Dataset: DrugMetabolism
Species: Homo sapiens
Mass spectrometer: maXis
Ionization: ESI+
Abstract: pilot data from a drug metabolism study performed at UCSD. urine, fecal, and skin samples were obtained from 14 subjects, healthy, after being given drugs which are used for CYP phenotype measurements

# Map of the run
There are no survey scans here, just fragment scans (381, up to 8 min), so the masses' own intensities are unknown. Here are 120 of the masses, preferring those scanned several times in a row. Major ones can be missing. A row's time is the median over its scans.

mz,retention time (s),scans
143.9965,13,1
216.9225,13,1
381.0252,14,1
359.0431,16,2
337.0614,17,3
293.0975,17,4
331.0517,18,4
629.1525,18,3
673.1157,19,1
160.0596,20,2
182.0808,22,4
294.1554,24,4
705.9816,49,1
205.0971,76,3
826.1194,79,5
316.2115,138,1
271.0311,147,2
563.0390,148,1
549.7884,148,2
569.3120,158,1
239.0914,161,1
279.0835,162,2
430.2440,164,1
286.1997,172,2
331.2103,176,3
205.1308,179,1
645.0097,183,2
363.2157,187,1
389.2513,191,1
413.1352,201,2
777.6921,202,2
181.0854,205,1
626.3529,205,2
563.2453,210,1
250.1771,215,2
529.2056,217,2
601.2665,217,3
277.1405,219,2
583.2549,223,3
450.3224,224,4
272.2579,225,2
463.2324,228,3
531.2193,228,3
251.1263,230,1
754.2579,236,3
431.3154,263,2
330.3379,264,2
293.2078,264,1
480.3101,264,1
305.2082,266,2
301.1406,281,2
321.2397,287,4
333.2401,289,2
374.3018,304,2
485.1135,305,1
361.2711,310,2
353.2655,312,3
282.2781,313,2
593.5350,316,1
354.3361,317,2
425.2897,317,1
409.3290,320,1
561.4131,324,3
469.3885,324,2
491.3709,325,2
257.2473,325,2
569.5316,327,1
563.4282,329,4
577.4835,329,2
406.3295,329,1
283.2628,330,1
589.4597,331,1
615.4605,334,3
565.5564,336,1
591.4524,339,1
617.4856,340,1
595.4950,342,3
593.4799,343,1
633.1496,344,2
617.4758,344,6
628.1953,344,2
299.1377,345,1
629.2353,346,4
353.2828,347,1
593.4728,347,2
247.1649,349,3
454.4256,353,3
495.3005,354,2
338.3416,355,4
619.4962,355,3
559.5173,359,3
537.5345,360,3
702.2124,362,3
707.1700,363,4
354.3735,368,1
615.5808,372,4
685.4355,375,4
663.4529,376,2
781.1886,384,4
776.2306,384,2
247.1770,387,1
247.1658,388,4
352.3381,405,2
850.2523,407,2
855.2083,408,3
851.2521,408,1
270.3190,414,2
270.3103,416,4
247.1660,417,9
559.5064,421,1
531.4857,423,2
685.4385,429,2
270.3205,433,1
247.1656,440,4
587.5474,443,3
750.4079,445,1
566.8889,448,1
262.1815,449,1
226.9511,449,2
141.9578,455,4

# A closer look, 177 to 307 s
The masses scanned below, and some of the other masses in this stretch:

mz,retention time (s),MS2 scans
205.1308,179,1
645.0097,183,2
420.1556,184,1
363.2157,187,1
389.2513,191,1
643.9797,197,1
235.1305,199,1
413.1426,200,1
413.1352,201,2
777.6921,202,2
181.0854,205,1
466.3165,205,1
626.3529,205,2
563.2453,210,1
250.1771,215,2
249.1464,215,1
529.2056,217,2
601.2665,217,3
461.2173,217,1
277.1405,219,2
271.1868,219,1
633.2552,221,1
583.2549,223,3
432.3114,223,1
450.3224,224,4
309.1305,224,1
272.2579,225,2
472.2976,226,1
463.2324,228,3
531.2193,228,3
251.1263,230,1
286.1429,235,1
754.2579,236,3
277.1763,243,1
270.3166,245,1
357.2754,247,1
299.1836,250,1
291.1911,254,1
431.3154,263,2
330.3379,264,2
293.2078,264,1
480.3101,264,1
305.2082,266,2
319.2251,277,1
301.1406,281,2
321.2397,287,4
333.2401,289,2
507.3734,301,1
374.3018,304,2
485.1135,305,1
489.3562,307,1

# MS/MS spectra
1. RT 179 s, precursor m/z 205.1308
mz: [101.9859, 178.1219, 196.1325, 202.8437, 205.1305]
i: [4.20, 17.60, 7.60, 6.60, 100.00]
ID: The ion is C10H18N2NaO+. A better scan would help confirm this.

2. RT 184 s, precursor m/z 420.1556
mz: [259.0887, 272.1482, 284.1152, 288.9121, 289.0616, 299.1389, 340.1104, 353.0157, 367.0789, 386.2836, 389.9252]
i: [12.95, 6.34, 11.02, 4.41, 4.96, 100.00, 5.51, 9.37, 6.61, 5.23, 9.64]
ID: Ion formula probably C20H26N3O5S+. A better scan would help confirm this.
Peaks: 259.0887: C14H15N2OS+ | 284.1152: C19H14N3+ | 289.0616: C14H13N2O3S+ | 340.1104: C18H18N3O2S+

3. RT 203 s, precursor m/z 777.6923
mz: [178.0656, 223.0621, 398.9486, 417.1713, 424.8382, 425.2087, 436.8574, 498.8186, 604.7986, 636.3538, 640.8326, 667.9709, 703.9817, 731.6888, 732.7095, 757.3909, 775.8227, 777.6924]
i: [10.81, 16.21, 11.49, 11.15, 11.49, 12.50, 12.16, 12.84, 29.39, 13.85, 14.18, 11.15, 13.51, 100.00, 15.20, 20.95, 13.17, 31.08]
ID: The ion is C47H94NaO6+. A better scan would help confirm this. Some main peaks are unassigned, so the spectrum may be mixed.

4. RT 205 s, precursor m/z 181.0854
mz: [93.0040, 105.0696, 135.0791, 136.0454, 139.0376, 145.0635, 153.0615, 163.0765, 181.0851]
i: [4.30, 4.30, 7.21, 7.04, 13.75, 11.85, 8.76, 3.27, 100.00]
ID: Ion C10H13O3+, likely [M+H]+ of C10H12O3; structure open.
Peaks: 105.0696: C8H9+ (C2H4O3 lost) | 135.0791: C9H11O+ (CH2O2 lost) | 139.0376: C7H7O3+ (C3H6 lost) | 145.0635: C10H9O+ (2 H2O lost) | 181.0851: C10H13O3+ precursor
Structure candidates for C10H12O3 [M+H]+, most likely first: 6-acetyl-5-methyl-8-oxabicyclo[3.2.1]oct-6-en-2-one, CC(=O)C1=CC2OC1(C)CCC2=O (0.11) | 2,3-dihydroxy-5-propan-2-ylcyclohepta-2,4,6-trien-1-one, CC(C)c1ccc(=O)c(O)c(O)c1 (0.05) | 1-(2,4-Dihydroxyphenyl)-1-butanone, CCCC(=O)c1ccc(O)cc1O (0.05) | not listed (0.79)

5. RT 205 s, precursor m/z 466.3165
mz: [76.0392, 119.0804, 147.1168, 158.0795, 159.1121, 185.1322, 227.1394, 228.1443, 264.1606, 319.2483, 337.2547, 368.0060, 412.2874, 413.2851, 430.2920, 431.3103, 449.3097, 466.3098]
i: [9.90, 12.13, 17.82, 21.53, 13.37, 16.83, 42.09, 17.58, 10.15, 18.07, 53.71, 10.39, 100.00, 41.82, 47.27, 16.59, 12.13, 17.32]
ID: The ion is C26H44NO6+.
Peaks: 76.0392: C2H6NO2+ | 147.1168: C11H15+ | 158.0795: C7H12NO3+ | 185.1322: C14H17+ | 264.1606: C15H22NO3+ | 319.2483: C17H35O5+ | 413.2851: C23H41O6+ (C3H3N lost) | 430.2920: C26H40NO4+ (2 H2O lost) | 466.3098: C26H44NO6+ precursor

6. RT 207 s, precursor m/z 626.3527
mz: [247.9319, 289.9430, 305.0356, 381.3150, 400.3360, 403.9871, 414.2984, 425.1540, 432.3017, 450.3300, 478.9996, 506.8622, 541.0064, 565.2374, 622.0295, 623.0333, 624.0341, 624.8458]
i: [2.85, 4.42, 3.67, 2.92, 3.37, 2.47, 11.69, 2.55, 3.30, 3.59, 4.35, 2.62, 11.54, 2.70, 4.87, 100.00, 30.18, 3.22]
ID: The ion is C32H52NO11+. A better scan would help confirm this. Some main peaks are unassigned, so the spectrum may be mixed.

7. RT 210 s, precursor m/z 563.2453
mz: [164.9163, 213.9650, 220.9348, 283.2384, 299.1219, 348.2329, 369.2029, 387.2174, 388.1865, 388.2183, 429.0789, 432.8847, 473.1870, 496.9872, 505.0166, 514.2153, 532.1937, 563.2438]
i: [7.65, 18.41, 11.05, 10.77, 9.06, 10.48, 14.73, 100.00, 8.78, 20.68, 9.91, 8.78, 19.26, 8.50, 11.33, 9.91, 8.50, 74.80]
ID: Ion formula probably C27H40NaO11+. A better scan would help confirm this.
Peaks: 299.1219: C16H20NaO4+ | 563.2438: C27H40NaO11+ precursor

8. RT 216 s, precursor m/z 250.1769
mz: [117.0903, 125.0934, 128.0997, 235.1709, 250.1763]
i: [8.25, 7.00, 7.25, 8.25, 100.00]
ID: The ion is C13H25NNaO2+. Another ion of the same compound would help confirm this.

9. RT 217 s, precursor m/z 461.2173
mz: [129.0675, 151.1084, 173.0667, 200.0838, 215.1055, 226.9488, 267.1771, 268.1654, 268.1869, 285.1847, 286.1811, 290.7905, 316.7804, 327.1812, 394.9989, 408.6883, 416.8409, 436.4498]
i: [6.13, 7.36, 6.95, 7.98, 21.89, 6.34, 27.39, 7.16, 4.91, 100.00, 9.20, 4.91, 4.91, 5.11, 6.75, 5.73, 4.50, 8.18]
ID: Ion formula probably C25H33O8+.
Peaks: 215.1055: C14H15O2+ | 285.1847: C19H25O2+ | 327.1812: C17H27O6+

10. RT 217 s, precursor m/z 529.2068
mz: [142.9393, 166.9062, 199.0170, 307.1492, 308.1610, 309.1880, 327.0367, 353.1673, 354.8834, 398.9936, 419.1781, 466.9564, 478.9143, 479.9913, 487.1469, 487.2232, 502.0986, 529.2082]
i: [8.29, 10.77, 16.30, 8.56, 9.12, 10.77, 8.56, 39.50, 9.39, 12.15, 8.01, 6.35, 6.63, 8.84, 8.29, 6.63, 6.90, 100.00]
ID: Ion formula probably C26H34NaO10+. A better scan would help confirm this.
Peaks: 309.1880: C14H29O7+ | 327.0367: C13H11O10+ | 353.1673: C20H26NaO4+ | 419.1781: C24H28NaO5+ | 529.2082: C26H34NaO10+ precursor

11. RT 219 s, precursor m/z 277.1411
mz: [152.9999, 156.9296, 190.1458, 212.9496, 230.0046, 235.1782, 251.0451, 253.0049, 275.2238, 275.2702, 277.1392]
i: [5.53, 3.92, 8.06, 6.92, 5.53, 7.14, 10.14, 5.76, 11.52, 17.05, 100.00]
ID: Ion formula probably C16H21O4+. A better scan would help confirm this.

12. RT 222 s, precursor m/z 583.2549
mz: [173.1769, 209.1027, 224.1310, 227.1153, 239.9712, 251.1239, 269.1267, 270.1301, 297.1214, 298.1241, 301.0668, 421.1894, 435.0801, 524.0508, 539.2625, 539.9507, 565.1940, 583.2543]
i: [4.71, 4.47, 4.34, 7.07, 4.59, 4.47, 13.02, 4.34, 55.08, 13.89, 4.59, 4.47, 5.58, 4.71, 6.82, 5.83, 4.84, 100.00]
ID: Ion formula probably C33H35N4O6+.
Peaks: 227.1153: C14H15N2O+ | 251.1239: C9H19N2O6+ | 269.1267: C16H17N2O2+ | 297.1214: C17H17N2O3+ | 301.0668: C16H13O6+ | 539.2625: C32H35N4O4+ (CO2 lost) | 583.2543: C33H35N4O6+ precursor

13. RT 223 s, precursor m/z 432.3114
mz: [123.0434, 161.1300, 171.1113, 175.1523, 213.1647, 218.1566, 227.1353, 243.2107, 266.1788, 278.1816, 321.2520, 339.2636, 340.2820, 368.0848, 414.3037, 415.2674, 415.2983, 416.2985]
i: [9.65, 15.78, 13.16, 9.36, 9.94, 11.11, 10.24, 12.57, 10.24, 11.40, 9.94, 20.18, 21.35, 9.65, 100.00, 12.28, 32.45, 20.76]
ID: The ion is C26H42NO4+.

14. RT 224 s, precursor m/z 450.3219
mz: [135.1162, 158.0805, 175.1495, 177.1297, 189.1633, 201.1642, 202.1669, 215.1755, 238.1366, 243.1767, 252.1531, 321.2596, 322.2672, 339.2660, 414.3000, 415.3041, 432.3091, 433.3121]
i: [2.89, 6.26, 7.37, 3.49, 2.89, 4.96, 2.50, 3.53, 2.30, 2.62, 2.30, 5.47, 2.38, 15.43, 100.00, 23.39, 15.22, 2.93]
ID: [M+H]+ of C26H43NO5. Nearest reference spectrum Glycoursodeoxycholic acid, CC12CCC3C(C(O)CC4CC(O)CCC43C)C1CCC2C(C)CCC(=O)NCC(=O)O; the fit is partial, so an isomer is as likely. Could also be Glycohyodeoxycholic acid (CC(CCC(=O)NCC(=O)O)C1CCC2C3CC(O)C4CC(O)CCC4(C)C3CCC12C).
Peaks: 135.1162: C10H15+ | 158.0805: C7H12NO3+ | 189.1633: C14H21+ | 201.1642: C15H21+ | 339.2660: C24H35O+ | 414.3000: C26H40NO3+ (2 H2O lost) | 432.3091: C26H42NO4+ (H2O lost)

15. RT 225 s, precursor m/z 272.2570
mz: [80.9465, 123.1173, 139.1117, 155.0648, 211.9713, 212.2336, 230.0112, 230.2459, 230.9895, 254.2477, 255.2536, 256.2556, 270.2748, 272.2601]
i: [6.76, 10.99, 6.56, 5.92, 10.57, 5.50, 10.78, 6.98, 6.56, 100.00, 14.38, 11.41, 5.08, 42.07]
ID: Ion formula probably C16H34NO2+.
Peaks: 123.1173: C9H15+ | 139.1117: C9H15O+ | 230.2459: C14H32NO+ (C2H2O lost) | 254.2477: C16H32NO+ (H2O lost) | 272.2601: C16H34NO2+ precursor

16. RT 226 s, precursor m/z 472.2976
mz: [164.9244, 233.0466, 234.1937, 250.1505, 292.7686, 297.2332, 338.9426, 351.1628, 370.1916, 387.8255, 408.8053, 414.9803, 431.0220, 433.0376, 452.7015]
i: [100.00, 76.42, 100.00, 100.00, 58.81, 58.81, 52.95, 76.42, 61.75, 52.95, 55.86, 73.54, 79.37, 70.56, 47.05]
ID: Ion formula probably C26H43NNaO5+. Another ion of the same compound would help confirm this.

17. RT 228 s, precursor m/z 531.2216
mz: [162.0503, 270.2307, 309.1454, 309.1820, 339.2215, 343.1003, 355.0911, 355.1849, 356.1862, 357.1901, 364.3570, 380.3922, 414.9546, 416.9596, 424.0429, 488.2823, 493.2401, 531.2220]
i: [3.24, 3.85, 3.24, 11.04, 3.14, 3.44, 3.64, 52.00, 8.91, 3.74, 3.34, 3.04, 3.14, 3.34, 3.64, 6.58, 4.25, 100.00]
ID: Ion formula probably C26H36NaO10+. A better scan would help confirm this.
Peaks: 355.1849: C20H28NaO4+ | 531.2220: C26H36NaO10+ precursor

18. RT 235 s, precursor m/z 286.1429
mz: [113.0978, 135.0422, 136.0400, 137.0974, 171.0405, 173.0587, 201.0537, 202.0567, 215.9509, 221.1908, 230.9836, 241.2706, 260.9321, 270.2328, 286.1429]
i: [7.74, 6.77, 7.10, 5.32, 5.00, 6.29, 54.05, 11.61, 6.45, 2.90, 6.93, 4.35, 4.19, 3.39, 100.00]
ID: Tentatively Piperine, O=C(C=CC=Cc1ccc2c(c1)OCO2)N1CCCCC1 or a related isomer (C17H19NO3, [M+H]+).
Peaks: 135.0422: C8H7O2+ | 136.0400: C7H6NO2+ | 173.0587: C11H9O2+ | 201.0537: C12H9O3+ (C5H11N lost) | 286.1429: C17H20NO3+ precursor
Structure candidates for C17H19NO3 [M+H]+, most likely first: Piperine, O=C(C=CC=Cc1ccc2c(c1)OCO2)N1CCCCC1 (0.33) | O=C(C=CC=CC1=CC2=CCOC2=CO1)N1CCCCC1 (0.09) | not listed (0.58)

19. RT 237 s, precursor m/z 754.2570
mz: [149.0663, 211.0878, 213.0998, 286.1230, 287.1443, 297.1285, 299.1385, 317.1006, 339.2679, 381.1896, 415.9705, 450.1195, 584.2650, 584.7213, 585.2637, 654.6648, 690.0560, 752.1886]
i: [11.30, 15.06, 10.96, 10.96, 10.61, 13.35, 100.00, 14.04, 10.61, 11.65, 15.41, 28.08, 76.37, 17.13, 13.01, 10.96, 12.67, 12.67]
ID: Formula candidates: C34H44NO18+, score 0.14.

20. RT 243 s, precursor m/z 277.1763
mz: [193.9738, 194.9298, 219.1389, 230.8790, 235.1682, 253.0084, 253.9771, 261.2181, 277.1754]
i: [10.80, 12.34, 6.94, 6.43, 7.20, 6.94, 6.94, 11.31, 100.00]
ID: Ion formula probably C15H26NaO3+. A better scan would help confirm this.

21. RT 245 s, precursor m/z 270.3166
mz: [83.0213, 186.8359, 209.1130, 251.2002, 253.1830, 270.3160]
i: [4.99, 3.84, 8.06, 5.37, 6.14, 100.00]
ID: Ion formula probably C18H40N+.

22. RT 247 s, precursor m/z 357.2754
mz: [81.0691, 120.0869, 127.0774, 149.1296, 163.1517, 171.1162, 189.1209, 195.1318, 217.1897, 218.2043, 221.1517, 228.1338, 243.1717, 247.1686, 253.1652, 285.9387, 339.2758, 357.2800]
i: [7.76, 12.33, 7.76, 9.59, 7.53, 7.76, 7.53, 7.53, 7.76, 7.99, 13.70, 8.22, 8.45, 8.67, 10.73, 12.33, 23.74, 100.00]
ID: The ion is C24H37O2+. A better scan would help confirm this.

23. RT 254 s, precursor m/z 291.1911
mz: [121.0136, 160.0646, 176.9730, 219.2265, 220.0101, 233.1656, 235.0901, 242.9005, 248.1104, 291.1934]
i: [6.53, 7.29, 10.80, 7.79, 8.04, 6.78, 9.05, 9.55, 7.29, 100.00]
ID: Ion formula probably C16H28NaO3+. Another ion of the same compound would help confirm this.

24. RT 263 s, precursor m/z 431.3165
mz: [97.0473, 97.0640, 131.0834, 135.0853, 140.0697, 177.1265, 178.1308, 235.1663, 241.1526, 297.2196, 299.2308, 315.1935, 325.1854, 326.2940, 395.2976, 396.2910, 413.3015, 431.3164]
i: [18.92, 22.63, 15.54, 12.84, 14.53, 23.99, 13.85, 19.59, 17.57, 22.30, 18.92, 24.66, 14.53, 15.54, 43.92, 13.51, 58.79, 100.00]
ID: Ion formula probably C27H43O4+.

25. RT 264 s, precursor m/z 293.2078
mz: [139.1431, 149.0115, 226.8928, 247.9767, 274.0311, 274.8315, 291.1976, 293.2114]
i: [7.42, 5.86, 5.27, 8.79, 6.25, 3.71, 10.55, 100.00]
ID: Ion formula probably C18H29O3+. A better scan would help confirm this.

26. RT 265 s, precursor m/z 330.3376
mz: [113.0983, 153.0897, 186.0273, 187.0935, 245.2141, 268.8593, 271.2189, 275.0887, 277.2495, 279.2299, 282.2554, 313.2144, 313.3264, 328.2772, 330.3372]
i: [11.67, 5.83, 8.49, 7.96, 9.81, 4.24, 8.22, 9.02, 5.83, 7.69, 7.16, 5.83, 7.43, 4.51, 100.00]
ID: Ion formula probably C20H44NO2+. A better scan would help confirm this.

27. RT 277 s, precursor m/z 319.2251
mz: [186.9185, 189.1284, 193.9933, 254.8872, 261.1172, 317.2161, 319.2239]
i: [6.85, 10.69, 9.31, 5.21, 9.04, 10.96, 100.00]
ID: Ion formula probably C20H31O3+. A better scan would help confirm this.

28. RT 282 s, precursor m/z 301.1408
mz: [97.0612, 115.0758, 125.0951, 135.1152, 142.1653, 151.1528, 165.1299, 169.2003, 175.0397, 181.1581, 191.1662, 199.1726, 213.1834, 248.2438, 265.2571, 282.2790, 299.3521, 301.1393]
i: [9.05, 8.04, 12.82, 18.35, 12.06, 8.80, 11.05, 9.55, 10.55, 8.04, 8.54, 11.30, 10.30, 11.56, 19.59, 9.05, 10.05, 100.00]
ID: Ion formula probably C16H22NaO4+. A better scan would help confirm this.

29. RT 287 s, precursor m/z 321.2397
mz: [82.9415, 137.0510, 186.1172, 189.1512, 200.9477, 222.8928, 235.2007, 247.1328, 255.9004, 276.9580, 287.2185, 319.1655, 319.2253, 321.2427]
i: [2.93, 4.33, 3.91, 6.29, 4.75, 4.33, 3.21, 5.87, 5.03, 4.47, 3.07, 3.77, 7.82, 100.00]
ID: Ion formula probably C20H33O3+. A better scan would help confirm this.

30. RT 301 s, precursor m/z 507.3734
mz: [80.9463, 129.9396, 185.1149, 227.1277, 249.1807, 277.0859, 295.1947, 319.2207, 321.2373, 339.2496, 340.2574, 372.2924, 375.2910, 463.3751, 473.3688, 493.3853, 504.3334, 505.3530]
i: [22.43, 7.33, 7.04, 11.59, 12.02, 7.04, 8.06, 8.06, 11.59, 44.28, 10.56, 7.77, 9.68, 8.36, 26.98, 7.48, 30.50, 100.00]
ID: Ion formula probably C30H51O6+. A better scan would help confirm this.

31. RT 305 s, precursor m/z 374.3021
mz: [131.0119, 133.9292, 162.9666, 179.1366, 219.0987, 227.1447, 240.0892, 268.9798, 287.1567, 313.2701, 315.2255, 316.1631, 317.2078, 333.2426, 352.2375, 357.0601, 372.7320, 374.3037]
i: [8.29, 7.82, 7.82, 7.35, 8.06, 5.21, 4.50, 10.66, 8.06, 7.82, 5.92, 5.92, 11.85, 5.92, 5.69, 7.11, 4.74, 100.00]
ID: Ion formula probably C22H41NNaO2+. Another ion of the same compound would help confirm this.

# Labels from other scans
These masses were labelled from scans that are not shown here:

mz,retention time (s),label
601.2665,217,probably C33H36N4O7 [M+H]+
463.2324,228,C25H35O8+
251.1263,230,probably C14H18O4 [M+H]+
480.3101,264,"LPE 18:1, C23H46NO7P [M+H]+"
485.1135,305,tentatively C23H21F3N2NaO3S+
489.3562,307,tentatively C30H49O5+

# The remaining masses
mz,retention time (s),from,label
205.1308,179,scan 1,probably C10H18N2NaO+
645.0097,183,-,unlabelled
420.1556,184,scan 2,tentatively C20H26N3O5S+
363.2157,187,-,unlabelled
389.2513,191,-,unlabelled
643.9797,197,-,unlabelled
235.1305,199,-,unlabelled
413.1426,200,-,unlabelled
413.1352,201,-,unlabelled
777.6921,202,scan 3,probably C47H94NaO6+ (the spectrum may be mixed)
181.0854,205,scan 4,probably C10H12O3 [M+H]+
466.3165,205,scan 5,C26H44NO6+
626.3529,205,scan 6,probably C32H52NO11+ (the spectrum may be mixed)
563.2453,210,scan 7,tentatively C27H40NaO11+
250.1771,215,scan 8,probably C13H25NNaO2+
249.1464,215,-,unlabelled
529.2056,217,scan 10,tentatively C26H34NaO10+
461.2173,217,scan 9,tentatively C25H33O8+
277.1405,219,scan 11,tentatively C16H21O4+
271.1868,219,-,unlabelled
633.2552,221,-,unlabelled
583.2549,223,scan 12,tentatively C33H35N4O6+
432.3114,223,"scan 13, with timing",probably [M+H-H2O]+ of the molecule that gives 450.3224 (tentatively Glycoursodeoxycholic acid or an isomer)
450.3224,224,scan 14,"tentatively Glycoursodeoxycholic acid or an isomer, C26H43NO5 [M+H]+"
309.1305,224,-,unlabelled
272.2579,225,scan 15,tentatively C16H34NO2+
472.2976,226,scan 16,tentatively C26H43NNaO5+
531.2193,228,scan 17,tentatively C26H36NaO10+
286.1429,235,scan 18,"tentatively Piperine or an isomer, C17H19NO3 [M+H]+"
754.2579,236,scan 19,unlabelled
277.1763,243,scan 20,tentatively C15H26NaO3+
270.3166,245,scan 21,tentatively C18H40N+
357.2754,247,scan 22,probably C24H37O2+
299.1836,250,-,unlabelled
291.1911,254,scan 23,tentatively C16H28NaO3+
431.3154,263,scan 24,tentatively C27H43O4+
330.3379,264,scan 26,tentatively C20H44NO2+
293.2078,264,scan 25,tentatively C18H29O3+
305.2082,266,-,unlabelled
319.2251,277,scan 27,tentatively C20H31O3+
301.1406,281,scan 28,tentatively C16H22NaO4+
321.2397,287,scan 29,tentatively C20H33O3+
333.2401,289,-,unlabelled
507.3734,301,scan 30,tentatively C30H51O6+
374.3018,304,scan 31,tentatively C22H41NNaO2+

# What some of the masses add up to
- At 224 s, 2 masses probably come from one molecule, tentatively Glycoursodeoxycholic acid or an isomer (C26H43NO5): 450.3224 [M+H]+ and 432.3114 [M+H-H2O]+.